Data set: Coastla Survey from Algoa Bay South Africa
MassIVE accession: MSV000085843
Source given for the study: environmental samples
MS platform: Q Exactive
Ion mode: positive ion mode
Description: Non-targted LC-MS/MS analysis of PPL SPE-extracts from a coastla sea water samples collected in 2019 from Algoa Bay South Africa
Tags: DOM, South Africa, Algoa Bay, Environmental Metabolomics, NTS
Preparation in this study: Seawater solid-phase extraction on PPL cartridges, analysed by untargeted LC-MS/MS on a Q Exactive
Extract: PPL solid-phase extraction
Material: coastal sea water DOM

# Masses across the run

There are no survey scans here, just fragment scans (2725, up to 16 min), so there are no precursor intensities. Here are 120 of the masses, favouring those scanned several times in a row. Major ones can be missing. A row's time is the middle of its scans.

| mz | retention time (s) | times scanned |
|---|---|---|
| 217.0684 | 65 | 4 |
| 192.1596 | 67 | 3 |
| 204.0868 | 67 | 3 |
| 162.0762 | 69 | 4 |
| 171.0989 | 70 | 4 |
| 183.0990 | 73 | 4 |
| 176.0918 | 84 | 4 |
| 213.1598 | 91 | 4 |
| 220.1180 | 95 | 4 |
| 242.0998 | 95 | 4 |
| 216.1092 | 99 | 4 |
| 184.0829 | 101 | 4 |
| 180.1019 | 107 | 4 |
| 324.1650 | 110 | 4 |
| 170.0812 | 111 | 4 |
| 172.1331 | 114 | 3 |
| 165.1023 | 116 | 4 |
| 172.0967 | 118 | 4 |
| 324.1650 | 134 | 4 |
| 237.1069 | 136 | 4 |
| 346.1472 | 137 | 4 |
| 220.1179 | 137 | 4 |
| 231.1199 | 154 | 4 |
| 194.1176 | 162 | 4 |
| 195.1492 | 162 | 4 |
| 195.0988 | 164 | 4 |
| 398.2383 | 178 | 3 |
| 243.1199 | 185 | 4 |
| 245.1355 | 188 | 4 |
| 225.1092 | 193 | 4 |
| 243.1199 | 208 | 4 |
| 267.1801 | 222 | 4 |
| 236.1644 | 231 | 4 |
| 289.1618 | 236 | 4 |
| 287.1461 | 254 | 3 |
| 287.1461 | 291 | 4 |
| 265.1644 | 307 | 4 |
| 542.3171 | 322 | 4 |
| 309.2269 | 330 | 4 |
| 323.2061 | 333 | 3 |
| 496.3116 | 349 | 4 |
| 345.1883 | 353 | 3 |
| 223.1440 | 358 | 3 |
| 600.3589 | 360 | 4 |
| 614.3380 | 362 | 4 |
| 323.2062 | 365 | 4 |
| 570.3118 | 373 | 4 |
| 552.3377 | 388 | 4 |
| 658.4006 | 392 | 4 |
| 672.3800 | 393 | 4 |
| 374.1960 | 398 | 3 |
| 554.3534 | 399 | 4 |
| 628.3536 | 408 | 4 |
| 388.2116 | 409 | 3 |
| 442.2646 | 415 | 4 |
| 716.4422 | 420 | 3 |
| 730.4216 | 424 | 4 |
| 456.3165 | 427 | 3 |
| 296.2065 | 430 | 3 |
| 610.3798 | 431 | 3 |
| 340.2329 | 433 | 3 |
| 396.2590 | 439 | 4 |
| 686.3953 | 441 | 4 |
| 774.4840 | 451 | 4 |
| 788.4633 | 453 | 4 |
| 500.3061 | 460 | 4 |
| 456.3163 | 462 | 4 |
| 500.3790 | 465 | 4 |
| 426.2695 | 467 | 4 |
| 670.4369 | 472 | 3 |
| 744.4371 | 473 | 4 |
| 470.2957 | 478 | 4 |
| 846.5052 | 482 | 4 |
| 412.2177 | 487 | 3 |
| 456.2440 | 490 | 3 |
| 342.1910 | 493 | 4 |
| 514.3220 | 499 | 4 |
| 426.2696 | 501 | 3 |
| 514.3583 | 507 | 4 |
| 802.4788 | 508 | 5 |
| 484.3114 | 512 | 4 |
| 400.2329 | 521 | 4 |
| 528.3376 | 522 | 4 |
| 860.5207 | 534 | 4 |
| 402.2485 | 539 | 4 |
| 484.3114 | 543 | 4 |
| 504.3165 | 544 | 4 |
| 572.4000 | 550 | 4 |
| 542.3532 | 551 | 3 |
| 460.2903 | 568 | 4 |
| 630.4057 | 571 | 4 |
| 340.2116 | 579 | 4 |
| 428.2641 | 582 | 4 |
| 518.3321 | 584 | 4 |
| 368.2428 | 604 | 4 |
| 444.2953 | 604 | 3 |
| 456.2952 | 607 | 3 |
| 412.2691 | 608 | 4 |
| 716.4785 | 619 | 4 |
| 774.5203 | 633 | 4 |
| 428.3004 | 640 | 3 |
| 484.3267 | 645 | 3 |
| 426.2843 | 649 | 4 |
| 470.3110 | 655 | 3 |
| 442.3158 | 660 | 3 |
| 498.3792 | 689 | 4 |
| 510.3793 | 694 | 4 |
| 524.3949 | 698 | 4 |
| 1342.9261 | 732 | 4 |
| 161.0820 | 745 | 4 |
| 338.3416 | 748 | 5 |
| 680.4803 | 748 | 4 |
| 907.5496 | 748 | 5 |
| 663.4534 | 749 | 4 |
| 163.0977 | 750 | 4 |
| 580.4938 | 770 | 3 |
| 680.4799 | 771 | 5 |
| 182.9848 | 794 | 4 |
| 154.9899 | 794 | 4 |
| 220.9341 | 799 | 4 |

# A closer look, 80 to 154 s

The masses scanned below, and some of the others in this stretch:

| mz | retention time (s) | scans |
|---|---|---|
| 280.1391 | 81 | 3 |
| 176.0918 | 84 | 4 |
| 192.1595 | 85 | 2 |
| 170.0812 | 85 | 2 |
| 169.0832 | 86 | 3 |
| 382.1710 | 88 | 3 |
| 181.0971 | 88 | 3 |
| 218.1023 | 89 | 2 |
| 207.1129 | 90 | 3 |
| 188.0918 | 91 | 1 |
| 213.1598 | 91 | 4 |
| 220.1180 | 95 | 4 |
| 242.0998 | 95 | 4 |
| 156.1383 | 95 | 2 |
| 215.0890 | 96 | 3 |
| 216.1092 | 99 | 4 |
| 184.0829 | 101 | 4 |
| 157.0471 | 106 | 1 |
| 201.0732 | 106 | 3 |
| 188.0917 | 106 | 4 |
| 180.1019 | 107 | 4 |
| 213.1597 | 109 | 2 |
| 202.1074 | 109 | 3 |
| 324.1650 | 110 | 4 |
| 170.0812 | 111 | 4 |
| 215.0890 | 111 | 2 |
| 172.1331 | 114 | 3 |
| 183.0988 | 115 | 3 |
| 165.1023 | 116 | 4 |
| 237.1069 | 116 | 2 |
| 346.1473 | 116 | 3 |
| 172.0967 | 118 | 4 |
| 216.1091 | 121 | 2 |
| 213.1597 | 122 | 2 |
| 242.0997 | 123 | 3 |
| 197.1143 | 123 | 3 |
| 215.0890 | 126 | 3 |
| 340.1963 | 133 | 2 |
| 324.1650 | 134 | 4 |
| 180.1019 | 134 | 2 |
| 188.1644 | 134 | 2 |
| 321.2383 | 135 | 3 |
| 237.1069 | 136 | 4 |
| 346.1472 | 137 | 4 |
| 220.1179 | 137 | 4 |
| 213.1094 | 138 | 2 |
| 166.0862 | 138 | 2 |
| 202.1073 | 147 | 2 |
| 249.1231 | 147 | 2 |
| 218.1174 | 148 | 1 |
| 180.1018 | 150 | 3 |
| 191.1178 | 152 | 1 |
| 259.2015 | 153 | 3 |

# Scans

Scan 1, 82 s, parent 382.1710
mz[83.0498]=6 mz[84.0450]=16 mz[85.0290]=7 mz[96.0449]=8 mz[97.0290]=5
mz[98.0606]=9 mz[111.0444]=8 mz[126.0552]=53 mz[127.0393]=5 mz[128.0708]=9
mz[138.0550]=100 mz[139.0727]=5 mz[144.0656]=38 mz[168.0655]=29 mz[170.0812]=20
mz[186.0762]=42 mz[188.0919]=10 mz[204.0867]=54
Likely formula C15H27NO10 ([M+H]+, ion C15H28NO10+). Class: Organooxygen compounds.
Annotated peaks:
- m/z 83.0498 C5H7O+
- m/z 84.0450 C4H6NO+
- m/z 85.0290 C4H5O2+
- m/z 96.0449 C5H6NO+
- m/z 97.0290 C5H5O2+
- m/z 98.0606 C5H8NO+
- m/z 111.0444 C6H7O2+
- m/z 126.0552 C6H8NO2+
- m/z 127.0393 C6H7O3+
- m/z 128.0708 C6H10NO2+
- m/z 138.0550 C7H8NO2+
- m/z 144.0656 C6H10NO3+
- m/z 168.0655 C8H10NO3+
- m/z 170.0812 C8H12NO3+
- m/z 186.0762 C8H12NO4+
- m/z 188.0919 C8H14NO4+
- m/z 204.0867 C8H14NO5+

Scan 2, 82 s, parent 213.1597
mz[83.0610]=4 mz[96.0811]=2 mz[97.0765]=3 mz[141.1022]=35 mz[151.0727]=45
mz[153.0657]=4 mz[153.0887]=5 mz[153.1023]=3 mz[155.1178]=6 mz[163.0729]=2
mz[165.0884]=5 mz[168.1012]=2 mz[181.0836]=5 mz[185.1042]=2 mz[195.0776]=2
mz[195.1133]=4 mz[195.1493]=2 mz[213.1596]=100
Composition C11H21N2O2+; not identified further. This ion alone may not settle the call.

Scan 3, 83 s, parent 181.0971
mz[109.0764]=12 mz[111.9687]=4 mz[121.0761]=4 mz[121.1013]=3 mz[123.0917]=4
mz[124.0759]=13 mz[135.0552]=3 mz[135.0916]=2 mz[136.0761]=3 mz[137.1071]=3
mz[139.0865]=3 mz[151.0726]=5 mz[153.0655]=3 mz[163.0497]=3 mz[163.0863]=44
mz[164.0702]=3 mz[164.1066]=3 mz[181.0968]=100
Composition C9H13N2O2+; not identified further.
Annotated peaks:
- m/z 109.0764 C6H9N2+ (loss of C3H4O2)
- m/z 121.0761 C7H9N2+ (loss of C2H4O2)
- m/z 123.0917 C7H11N2+ (loss of C2H2O2)
- m/z 124.0759 C7H10NO+ (loss of C2H3NO)
- m/z 135.0552 C7H7N2O+ (loss of C2H6O)
- m/z 135.0916 C8H11N2+ (loss of CH2O2)
- m/z 136.0761 C8H10NO+ (loss of CH3NO)
- m/z 137.1071 C8H13N2+ (loss of CO2)
- m/z 139.0865 C7H11N2O+ (loss of C2H2O)
- m/z 153.0655 C7H9N2O2+ (loss of C2H4)
- m/z 163.0863 C9H11N2O+ (loss of H2O)
- m/z 164.0702 C9H10NO2+ (loss of NH3)
- m/z 181.0968 C9H13N2O2+ (precursor)

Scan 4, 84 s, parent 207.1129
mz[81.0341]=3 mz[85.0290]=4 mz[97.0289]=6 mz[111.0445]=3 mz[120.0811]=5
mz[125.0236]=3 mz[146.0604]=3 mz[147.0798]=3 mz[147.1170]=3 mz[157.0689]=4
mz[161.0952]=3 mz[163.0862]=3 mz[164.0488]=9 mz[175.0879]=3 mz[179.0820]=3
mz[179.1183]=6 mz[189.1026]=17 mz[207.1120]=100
Composition C11H15N2O2+; not identified further.
Annotated peaks:
- m/z 81.0341 C5H5O+
- m/z 85.0290 C4H5O2+
- m/z 97.0289 C5H5O2+
- m/z 111.0445 C6H7O2+ (loss of C5H8N2)
- m/z 120.0811 C8H10N+ (loss of C3H5NO2)
- m/z 146.0604 C9H8NO+ (loss of C2H7NO)
- m/z 147.0798 C10H11O+ (loss of CH4N2O)
- m/z 163.0862 C9H11N2O+ (loss of C2H4O)
- m/z 179.0820 C9H11N2O2+ (loss of C2H4)
- m/z 179.1183 C10H15N2O+ (loss of CO)
- m/z 189.1026 C11H13N2O+ (loss of H2O)
- m/z 207.1120 C11H15N2O2+ (precursor)

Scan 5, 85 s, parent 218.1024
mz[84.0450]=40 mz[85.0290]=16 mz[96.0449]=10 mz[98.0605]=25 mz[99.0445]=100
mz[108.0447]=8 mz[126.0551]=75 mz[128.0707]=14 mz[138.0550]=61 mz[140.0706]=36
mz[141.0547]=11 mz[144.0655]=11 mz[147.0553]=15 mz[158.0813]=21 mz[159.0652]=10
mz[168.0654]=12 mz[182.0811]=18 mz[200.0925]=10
Composition C9H16NO5+; not identified further.
Annotated peaks:
- m/z 84.0450 C4H6NO+
- m/z 85.0290 C4H5O2+
- m/z 96.0449 C5H6NO+
- m/z 98.0605 C5H8NO+
- m/z 99.0445 C5H7O2+
- m/z 108.0447 C6H6NO+
- m/z 126.0551 C6H8NO2+ (loss of C3H8O3)
- m/z 128.0707 C6H10NO2+ (loss of C3H6O3)
- m/z 138.0550 C7H8NO2+
- m/z 140.0706 C7H10NO2+ (loss of C2H6O3)
- m/z 141.0547 C7H9O3+ (loss of C2H7NO2)
- m/z 144.0655 C6H10NO3+ (loss of C3H6O2)
- m/z 158.0813 C7H12NO3+ (loss of C2H4O2)
- m/z 159.0652 C7H11O4+ (loss of C2H5NO)
- m/z 168.0654 C8H10NO3+
- m/z 182.0811 C9H12NO3+ (loss of 2 H2O)
- m/z 200.0925 C9H14NO4+ (loss of H2O)

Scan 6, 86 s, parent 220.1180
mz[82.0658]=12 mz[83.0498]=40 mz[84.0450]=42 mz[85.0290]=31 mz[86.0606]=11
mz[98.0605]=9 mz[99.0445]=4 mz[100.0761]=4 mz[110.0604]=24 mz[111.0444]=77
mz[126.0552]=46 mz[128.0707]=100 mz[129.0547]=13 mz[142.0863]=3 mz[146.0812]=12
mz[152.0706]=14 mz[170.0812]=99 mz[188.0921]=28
Likely formula C9H17NO5 ([M+H]+, ion C9H18NO5+). Class: Organooxygen compounds.
Annotated peaks:
- m/z 82.0658 C5H8N+
- m/z 83.0498 C5H7O+
- m/z 84.0450 C4H6NO+
- m/z 85.0290 C4H5O2+
- m/z 86.0606 C4H8NO+
- m/z 98.0605 C5H8NO+
- m/z 99.0445 C5H7O2+
- m/z 100.0761 C5H10NO+
- m/z 110.0604 C6H8NO+
- m/z 111.0444 C6H7O2+
- m/z 126.0552 C6H8NO2+
- m/z 128.0707 C6H10NO2+ (loss of C3H8O3)
- m/z 129.0547 C6H9O3+ (loss of C3H9NO2)
- m/z 146.0812 C6H12NO3+ (loss of C3H6O2)
- m/z 152.0706 C8H10NO2+
- m/z 170.0812 C8H12NO3+
- m/z 188.0921 C8H14NO4+ (loss of CH4O)

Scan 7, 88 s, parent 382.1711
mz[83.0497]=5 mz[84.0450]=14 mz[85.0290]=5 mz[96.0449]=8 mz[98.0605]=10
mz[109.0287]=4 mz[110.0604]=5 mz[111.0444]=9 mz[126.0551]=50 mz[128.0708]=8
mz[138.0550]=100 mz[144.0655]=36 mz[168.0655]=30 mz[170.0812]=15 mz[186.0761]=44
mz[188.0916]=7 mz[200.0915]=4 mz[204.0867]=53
Likely formula C15H27NO10 ([M+H]+, ion C15H28NO10+). Class: Organooxygen compounds.
Annotated peaks:
- m/z 83.0497 C5H7O+
- m/z 84.0450 C4H6NO+
- m/z 85.0290 C4H5O2+
- m/z 96.0449 C5H6NO+
- m/z 98.0605 C5H8NO+
- m/z 110.0604 C6H8NO+
- m/z 111.0444 C6H7O2+
- m/z 126.0551 C6H8NO2+
- m/z 128.0708 C6H10NO2+
- m/z 138.0550 C7H8NO2+
- m/z 144.0655 C6H10NO3+
- m/z 168.0655 C8H10NO3+
- m/z 170.0812 C8H12NO3+
- m/z 186.0761 C8H12NO4+
- m/z 188.0916 C8H14NO4+
- m/z 204.0867 C8H14NO5+

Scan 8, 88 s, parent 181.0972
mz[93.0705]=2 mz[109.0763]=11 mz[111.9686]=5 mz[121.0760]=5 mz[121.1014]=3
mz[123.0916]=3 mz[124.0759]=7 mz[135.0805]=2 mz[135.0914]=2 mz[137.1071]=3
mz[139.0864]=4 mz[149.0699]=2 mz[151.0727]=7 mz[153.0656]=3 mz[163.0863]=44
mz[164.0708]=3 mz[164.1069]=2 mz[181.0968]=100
Composition C9H13N2O2+; not identified further.
Annotated peaks:
- m/z 93.0705 C7H9+ (loss of C2H4N2O2)
- m/z 109.0763 C6H9N2+ (loss of C3H4O2)
- m/z 121.0760 C7H9N2+ (loss of C2H4O2)
- m/z 123.0916 C7H11N2+ (loss of C2H2O2)
- m/z 124.0759 C7H10NO+ (loss of C2H3NO)
- m/z 135.0914 C8H11N2+ (loss of CH2O2)
- m/z 137.1071 C8H13N2+ (loss of CO2)
- m/z 139.0864 C7H11N2O+ (loss of C2H2O)
- m/z 153.0656 C7H9N2O2+ (loss of C2H4)
- m/z 163.0863 C9H11N2O+ (loss of H2O)
- m/z 164.0708 C9H10NO2+ (loss of NH3)
- m/z 181.0968 C9H13N2O2+ (precursor)

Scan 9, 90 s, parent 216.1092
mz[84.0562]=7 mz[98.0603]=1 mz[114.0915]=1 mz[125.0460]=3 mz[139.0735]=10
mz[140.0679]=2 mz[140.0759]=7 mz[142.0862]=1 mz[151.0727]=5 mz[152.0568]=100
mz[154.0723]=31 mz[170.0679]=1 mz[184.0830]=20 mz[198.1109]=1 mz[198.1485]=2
Likely formula C7H13N5O3 ([M+H]+, ion C7H14N5O3+).
Ranked candidates for C7H13N5O3 [M+H]+:
- 0.14 COCNc1nc(O)nc(NCOC)n1 (in silico)
- 0.86 none of these
Annotated peaks:
- m/z 84.0562 C3H6N3+
- m/z 139.0735 C6H9N3O+•
- m/z 152.0568 C5H6N5O+
- m/z 154.0723 C5H8N5O+ (loss of C2H6O2)
- m/z 184.0830 C6H10N5O2+ (loss of CH4O)

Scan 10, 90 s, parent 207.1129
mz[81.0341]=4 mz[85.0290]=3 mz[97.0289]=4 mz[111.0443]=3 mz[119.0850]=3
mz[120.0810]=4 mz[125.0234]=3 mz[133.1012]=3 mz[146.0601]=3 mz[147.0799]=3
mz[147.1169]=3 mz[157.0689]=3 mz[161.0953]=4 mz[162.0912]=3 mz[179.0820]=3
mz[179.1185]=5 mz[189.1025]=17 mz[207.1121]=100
Composition C11H15N2O2+; not identified further.
Annotated peaks:
- m/z 81.0341 C5H5O+
- m/z 85.0290 C4H5O2+
- m/z 97.0289 C5H5O2+
- m/z 111.0443 C6H7O2+ (loss of C5H8N2)
- m/z 119.0850 C9H11+ (loss of C2H4N2O2)
- m/z 120.0810 C8H10N+ (loss of C3H5NO2)
- m/z 133.1012 C10H13+ (loss of CH2N2O2)
- m/z 146.0601 C9H8NO+ (loss of C2H7NO)
- m/z 147.0799 C10H11O+ (loss of CH4N2O)
- m/z 162.0912 C10H12NO+ (loss of CH3NO)
- m/z 179.0820 C9H11N2O2+ (loss of C2H4)
- m/z 179.1185 C10H15N2O+ (loss of CO)
- m/z 189.1025 C11H13N2O+ (loss of H2O)
- m/z 207.1121 C11H15N2O2+ (precursor)

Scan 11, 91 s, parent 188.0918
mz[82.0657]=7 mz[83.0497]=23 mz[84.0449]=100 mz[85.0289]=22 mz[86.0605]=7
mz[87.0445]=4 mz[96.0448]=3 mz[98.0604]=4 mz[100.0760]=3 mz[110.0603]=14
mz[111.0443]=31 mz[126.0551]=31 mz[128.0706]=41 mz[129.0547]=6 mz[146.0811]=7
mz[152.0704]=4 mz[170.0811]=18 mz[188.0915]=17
Composition C8H14NO4+; not identified further. Class: Organooxygen compounds. May be an in-source fragment.
Annotated peaks:
- m/z 82.0657 C5H8N+
- m/z 83.0497 C5H7O+
- m/z 84.0449 C4H6NO+
- m/z 85.0289 C4H5O2+
- m/z 86.0605 C4H8NO+
- m/z 87.0445 C4H7O2+
- m/z 98.0604 C5H8NO+ (loss of C3H6O3)
- m/z 110.0603 C6H8NO+ (loss of C2H6O3)
- m/z 111.0443 C6H7O2+ (loss of C2H7NO2)
- m/z 126.0551 C6H8NO2+ (loss of C2H6O2)
- m/z 128.0706 C6H10NO2+ (loss of C2H4O2)
- m/z 129.0547 C6H9O3+ (loss of C2H5NO)
- m/z 146.0811 C6H12NO3+ (loss of C2H2O)
- m/z 152.0704 C8H10NO2+ (loss of 2 H2O)
- m/z 170.0811 C8H12NO3+ (loss of H2O)
- m/z 188.0915 C8H14NO4+ (precursor)

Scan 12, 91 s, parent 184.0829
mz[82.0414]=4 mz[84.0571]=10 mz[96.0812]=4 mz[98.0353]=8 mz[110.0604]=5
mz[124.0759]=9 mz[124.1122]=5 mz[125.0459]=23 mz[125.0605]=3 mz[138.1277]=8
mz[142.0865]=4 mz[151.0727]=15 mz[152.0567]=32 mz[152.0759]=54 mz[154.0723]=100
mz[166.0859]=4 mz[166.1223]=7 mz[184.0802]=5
Composition C6H10N5O2+; not identified further. May be an in-source fragment.
Annotated peaks:
- m/z 98.0353 C3H4N3O+ (loss of C3H6N2O)
- m/z 125.0459 C4H5N4O+ (loss of C2H5NO)
- m/z 152.0567 C5H6N5O+ (loss of CH4O)
- m/z 154.0723 C5H8N5O+ (loss of CH2O)

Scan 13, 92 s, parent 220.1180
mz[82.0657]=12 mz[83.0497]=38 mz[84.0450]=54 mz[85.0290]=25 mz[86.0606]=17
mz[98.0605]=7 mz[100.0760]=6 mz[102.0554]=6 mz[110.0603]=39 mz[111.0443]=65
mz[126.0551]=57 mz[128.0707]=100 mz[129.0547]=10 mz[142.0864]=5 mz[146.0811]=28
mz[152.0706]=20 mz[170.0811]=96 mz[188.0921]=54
Likely formula C9H17NO5 ([M+H]+, ion C9H18NO5+). Class: Organooxygen compounds.
Annotated peaks:
- m/z 82.0657 C5H8N+
- m/z 83.0497 C5H7O+
- m/z 84.0450 C4H6NO+
- m/z 85.0290 C4H5O2+
- m/z 86.0606 C4H8NO+
- m/z 98.0605 C5H8NO+
- m/z 100.0760 C5H10NO+
- m/z 102.0554 C4H8NO2+
- m/z 110.0603 C6H8NO+
- m/z 111.0443 C6H7O2+
- m/z 126.0551 C6H8NO2+
- m/z 128.0707 C6H10NO2+ (loss of C3H8O3)
- m/z 129.0547 C6H9O3+ (loss of C3H9NO2)
- m/z 142.0864 C7H12NO2+ (loss of C2H6O3)
- m/z 146.0811 C6H12NO3+ (loss of C3H6O2)
- m/z 152.0706 C8H10NO2+
- m/z 170.0811 C8H12NO3+
- m/z 188.0921 C8H14NO4+ (loss of CH4O)

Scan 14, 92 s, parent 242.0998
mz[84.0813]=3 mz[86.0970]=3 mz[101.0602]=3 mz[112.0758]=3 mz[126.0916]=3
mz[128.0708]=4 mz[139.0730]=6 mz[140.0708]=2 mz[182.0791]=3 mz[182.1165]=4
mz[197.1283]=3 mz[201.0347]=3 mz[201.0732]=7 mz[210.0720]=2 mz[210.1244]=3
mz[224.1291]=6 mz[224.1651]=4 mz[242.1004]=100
Appears at about the same time as scan 6, and the two masses fit one molecule, C9H17NO5, as [M+H]+ there and [M+Na]+ here. The ion is then C9H17NNaO5+.
Annotated peaks:
- m/z 84.0813 C5H10N+
- m/z 86.0970 C5H12N+
- m/z 101.0602 C5H9O2+
- m/z 112.0758 C6H10NO+
- m/z 126.0916 C7H12NO+
- m/z 128.0708 C6H10NO2+
- m/z 139.0730 C6H12NaO2+
- m/z 140.0708 C7H10NO2+
- m/z 182.0791 C7H13NNaO3+ (loss of C2H4O2)
- m/z 201.0732 C7H14NaO5+ (loss of C2H3N)
- m/z 242.1004 C9H17NNaO5+ (precursor)

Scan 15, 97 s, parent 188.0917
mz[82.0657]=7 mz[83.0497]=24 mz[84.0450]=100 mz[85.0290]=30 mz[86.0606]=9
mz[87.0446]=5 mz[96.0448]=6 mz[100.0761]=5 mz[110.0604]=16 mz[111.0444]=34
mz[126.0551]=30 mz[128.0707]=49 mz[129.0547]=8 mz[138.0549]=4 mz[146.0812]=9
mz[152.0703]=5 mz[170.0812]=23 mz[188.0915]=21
Composition C8H14NO4+; not identified further. Class: Organooxygen compounds. May be an in-source fragment.
Annotated peaks:
- m/z 82.0657 C5H8N+
- m/z 83.0497 C5H7O+
- m/z 84.0450 C4H6NO+
- m/z 85.0290 C4H5O2+
- m/z 86.0606 C4H8NO+
- m/z 87.0446 C4H7O2+
- m/z 96.0448 C5H6NO+ (loss of C3H8O3)
- m/z 100.0761 C5H10NO+ (loss of C3H4O3)
- m/z 110.0604 C6H8NO+ (loss of C2H6O3)
- m/z 111.0444 C6H7O2+ (loss of C2H7NO2)
- m/z 126.0551 C6H8NO2+ (loss of C2H6O2)
- m/z 128.0707 C6H10NO2+ (loss of C2H4O2)
- m/z 129.0547 C6H9O3+ (loss of C2H5NO)
- m/z 138.0549 C7H8NO2+
- m/z 146.0812 C6H12NO3+ (loss of C2H2O)
- m/z 152.0703 C8H10NO2+ (loss of 2 H2O)
- m/z 170.0812 C8H12NO3+ (loss of H2O)
- m/z 188.0915 C8H14NO4+ (precursor)

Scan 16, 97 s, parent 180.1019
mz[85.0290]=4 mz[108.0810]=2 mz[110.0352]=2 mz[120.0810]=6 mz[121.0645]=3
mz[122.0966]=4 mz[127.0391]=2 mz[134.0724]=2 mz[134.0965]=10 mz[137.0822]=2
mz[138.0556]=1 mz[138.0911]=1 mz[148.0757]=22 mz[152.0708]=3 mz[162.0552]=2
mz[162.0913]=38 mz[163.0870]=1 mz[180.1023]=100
Composition C10H14NO2+; not identified further.
Annotated peaks:
- m/z 85.0290 C4H5O2+ (loss of C6H9N)
- m/z 108.0810 C7H10N+ (loss of C3H4O2)
- m/z 120.0810 C8H10N+ (loss of C2H4O2)
- m/z 121.0645 C8H9O+ (loss of C2H5NO)
- m/z 122.0966 C8H12N+ (loss of C2H2O2)
- m/z 134.0965 C9H12N+ (loss of CH2O2)
- m/z 148.0757 C9H10NO+ (loss of CH4O)
- m/z 152.0708 C8H10NO2+ (loss of C2H4)
- m/z 162.0913 C10H12NO+ (loss of H2O)
- m/z 180.1023 C10H14NO2+ (precursor)

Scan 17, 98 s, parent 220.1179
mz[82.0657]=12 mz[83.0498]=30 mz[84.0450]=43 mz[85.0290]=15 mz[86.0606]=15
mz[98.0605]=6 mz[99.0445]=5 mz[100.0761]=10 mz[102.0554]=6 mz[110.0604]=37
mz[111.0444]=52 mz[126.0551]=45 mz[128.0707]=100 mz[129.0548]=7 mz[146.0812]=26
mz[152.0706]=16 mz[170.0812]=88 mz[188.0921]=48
Composition C9H18NO5+; not identified further. Class: Organooxygen compounds.
Annotated peaks:
- m/z 82.0657 C5H8N+
- m/z 83.0498 C5H7O+
- m/z 84.0450 C4H6NO+
- m/z 85.0290 C4H5O2+
- m/z 86.0606 C4H8NO+
- m/z 98.0605 C5H8NO+
- m/z 99.0445 C5H7O2+
- m/z 100.0761 C5H10NO+
- m/z 102.0554 C4H8NO2+
- m/z 110.0604 C6H8NO+
- m/z 111.0444 C6H7O2+
- m/z 126.0551 C6H8NO2+
- m/z 128.0707 C6H10NO2+ (loss of C3H8O3)
- m/z 129.0548 C6H9O3+ (loss of C3H9NO2)
- m/z 146.0812 C6H12NO3+ (loss of C3H6O2)
- m/z 152.0706 C8H10NO2+
- m/z 170.0812 C8H12NO3+
- m/z 188.0921 C8H14NO4+ (loss of CH4O)

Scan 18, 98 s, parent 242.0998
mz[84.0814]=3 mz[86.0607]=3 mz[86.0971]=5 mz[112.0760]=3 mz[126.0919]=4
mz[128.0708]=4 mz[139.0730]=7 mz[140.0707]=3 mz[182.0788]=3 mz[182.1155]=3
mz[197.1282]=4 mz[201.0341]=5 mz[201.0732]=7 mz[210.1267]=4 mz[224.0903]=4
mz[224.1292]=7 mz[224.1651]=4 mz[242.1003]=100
This mass peaks at the same time as that of scan 6, and together they fit one molecule, C9H17NO5, as [M+H]+ there and [M+Na]+ here. The ion is then C9H17NNaO5+.
Annotated peaks:
- m/z 84.0814 C5H10N+
- m/z 86.0607 C4H8NO+
- m/z 86.0971 C5H12N+
- m/z 112.0760 C6H10NO+
- m/z 126.0919 C7H12NO+
- m/z 128.0708 C6H10NO2+
- m/z 139.0730 C6H12NaO2+
- m/z 140.0707 C7H10NO2+
- m/z 182.0788 C7H13NNaO3+ (loss of C2H4O2)
- m/z 201.0732 C7H14NaO5+ (loss of C2H3N)
- m/z 224.0903 C9H15NNaO4+ (loss of H2O)
- m/z 242.1003 C9H17NNaO5+ (precursor)

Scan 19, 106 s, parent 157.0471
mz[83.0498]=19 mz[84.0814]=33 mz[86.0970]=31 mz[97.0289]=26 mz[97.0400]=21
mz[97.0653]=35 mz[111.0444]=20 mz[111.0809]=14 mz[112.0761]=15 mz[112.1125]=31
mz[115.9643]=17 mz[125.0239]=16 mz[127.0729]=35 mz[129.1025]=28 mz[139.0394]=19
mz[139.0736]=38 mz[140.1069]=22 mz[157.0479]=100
Small ions: 97.0400 C4H5N2O+. No confident formula. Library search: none.

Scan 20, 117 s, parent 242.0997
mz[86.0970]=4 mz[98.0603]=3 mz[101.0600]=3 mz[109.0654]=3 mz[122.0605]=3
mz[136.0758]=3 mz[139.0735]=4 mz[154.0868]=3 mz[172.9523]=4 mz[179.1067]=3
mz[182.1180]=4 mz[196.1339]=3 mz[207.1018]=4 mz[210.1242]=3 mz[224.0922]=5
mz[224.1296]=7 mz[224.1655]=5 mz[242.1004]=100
Likely formula C9H17NO5 ([M+Na]+, ion C9H17NNaO5+). Class: Organooxygen compounds. This ion alone may not settle the call.
Annotated peaks:
- m/z 86.0970 C5H12N+
- m/z 98.0603 C5H8NO+
- m/z 101.0600 C5H9O2+
- m/z 109.0654 C7H9O+
- m/z 122.0605 C7H8NO+
- m/z 136.0758 C8H10NO+
- m/z 139.0735 C6H12NaO2+
- m/z 154.0868 C8H12NO2+
- m/z 242.1004 C9H17NNaO5+ (precursor)

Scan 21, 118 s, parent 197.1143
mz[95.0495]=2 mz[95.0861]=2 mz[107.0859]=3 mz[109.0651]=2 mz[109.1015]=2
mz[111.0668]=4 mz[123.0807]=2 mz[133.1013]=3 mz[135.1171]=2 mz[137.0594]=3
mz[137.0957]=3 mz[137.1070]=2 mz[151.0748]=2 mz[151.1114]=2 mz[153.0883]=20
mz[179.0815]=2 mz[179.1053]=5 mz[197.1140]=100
Likely formula C7H12N6O ([M+H]+, ion C7H13N6O+). This scan alone may not settle the call.
Ranked candidates for C7H12N6O [M+H]+:
- 0.11 6-morpholin-4-yl-1,3,5-triazine-2,4-diamine, Nc1nc(N)nc(N2CCOCC2)n1
- 0.89 none of these
Annotated peaks:
- m/z 111.0668 C4H7N4+ (loss of C3H6N2O)
- m/z 137.0594 C6H7N3O+•
- m/z 197.1140 C7H13N6O+ (precursor)

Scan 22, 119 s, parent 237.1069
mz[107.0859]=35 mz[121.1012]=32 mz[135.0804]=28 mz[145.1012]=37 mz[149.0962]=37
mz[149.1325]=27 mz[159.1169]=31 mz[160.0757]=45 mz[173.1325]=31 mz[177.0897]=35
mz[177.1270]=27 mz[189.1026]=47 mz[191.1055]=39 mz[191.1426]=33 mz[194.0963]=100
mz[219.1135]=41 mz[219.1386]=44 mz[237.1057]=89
Composition C7H14N6NaO2+; not identified further. This ion alone may not settle the call. Some main peaks are unassigned, so the spectrum may be mixed.

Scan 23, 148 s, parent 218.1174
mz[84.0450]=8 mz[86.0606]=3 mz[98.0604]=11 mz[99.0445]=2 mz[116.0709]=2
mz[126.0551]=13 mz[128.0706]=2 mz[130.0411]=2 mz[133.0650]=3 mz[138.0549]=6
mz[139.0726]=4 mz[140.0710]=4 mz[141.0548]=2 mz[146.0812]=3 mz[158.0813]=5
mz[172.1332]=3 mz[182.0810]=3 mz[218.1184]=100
Likely formula C13H15NO2 ([M+H]+, ion C13H16NO2+).
Annotated peaks:
- m/z 84.0450 C4H6NO+
- m/z 86.0606 C4H8NO+
- m/z 98.0604 C5H8NO+
- m/z 99.0445 C5H7O2+
- m/z 116.0709 C5H10NO2+
- m/z 126.0551 C6H8NO2+ (loss of C7H8)
- m/z 128.0706 C6H10NO2+ (loss of C7H6)
- m/z 130.0411 C9H6O+•
- m/z 133.0650 C9H9O+ (loss of C4H7NO)
- m/z 138.0549 C7H8NO2+ (loss of C6H8)
- m/z 140.0710 C7H10NO2+ (loss of C6H6)
- m/z 218.1184 C13H16NO2+ (precursor)

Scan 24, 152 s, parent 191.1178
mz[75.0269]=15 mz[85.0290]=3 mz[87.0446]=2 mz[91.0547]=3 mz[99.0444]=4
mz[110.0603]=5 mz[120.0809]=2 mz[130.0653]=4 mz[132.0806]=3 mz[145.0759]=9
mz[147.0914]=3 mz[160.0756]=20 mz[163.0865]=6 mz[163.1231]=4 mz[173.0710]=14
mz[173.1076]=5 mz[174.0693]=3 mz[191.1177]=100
Likely formula C11H14N2O ([M+H]+, ion C11H15N2O+).
Annotated peaks:
- m/z 91.0547 C7H7+
- m/z 110.0603 C6H8NO+ (loss of C5H7N)
- m/z 120.0809 C8H10N+ (loss of C3H5NO)
- m/z 130.0653 C9H8N+ (loss of C2H7NO)
- m/z 132.0806 C9H10N+ (loss of C2H5NO)
- m/z 145.0759 C9H9N2+ (loss of C2H6O)
- m/z 147.0914 C9H11N2+ (loss of C2H4O)
- m/z 160.0756 C10H10NO+ (loss of CH5N)
- m/z 163.0865 C9H11N2O+ (loss of C2H4)
- m/z 163.1231 C10H15N2+ (loss of CO)
- m/z 173.1076 C11H13N2+ (loss of H2O)
- m/z 191.1177 C11H15N2O+ (precursor)

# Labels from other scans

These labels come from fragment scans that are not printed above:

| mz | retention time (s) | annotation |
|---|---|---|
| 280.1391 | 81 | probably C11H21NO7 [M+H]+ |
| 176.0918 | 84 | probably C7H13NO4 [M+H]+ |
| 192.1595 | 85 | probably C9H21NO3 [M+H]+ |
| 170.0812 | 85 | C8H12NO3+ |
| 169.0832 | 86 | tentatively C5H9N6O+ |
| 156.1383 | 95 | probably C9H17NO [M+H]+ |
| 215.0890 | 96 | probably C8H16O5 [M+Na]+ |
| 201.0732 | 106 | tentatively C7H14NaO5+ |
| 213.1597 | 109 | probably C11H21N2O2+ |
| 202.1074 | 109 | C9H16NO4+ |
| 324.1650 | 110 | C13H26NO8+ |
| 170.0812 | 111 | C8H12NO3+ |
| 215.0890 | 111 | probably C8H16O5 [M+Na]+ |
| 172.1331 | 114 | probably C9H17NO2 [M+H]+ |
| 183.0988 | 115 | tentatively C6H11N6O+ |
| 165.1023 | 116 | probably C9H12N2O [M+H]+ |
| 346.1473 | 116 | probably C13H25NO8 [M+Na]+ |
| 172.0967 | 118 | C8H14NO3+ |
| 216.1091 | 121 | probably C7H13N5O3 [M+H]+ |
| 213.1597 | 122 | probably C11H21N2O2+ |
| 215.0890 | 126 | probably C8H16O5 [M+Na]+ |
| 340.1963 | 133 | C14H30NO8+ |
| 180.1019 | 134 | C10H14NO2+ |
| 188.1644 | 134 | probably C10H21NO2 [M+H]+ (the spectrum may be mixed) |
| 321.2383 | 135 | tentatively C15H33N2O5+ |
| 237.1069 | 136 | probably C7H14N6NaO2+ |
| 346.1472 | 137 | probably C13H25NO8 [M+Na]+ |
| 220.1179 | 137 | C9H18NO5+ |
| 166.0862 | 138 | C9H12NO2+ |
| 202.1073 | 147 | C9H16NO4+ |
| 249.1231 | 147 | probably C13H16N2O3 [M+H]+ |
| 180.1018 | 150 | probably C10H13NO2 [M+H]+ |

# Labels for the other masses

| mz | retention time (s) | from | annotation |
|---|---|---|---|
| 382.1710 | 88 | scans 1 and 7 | probably C15H27NO10 [M+H]+ |
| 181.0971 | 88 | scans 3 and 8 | C9H13N2O2+ |
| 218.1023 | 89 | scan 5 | C9H16NO5+ |
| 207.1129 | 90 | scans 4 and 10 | C11H15N2O2+ |
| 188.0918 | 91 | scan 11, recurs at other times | C8H14NO4+ (perhaps background, or a peak's tail) |
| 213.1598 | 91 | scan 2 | probably C11H21N2O2+ |
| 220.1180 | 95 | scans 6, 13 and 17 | probably C9H17NO5 [M+H]+ |
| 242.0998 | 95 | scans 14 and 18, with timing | probably [M+Na]+ of the molecule that gives 220.1180 (C9H17NO5) |
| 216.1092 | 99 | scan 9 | probably C7H13N5O3 [M+H]+ |
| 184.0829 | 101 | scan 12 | C6H10N5O2+ |
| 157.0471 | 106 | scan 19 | no label |
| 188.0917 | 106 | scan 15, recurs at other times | C8H14NO4+ (perhaps background, or a peak's tail) |
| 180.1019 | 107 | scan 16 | C10H14NO2+ |
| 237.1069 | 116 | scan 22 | probably C7H14N6NaO2+ (the spectrum may be mixed) |
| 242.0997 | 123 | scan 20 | probably C9H17NO5 [M+Na]+ |
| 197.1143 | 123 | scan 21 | probably C7H12N6O [M+H]+ |
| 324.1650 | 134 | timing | probably [M+H]+ of the molecule that gives 346.1472 (C13H25NO8) |
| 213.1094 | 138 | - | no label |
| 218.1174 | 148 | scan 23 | probably C13H15NO2 [M+H]+ |
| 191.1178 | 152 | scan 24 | probably C11H14N2O [M+H]+ |
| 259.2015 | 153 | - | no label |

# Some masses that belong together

- At 95 s, 2 masses probably come from one molecule, C9H17NO5: 220.1180 [M+H]+ and 242.0998 [M+Na]+.
- At 137 s, 2 masses probably come from one molecule, C13H25NO8: 346.1472 [M+Na]+ and 324.1650 [M+H]+.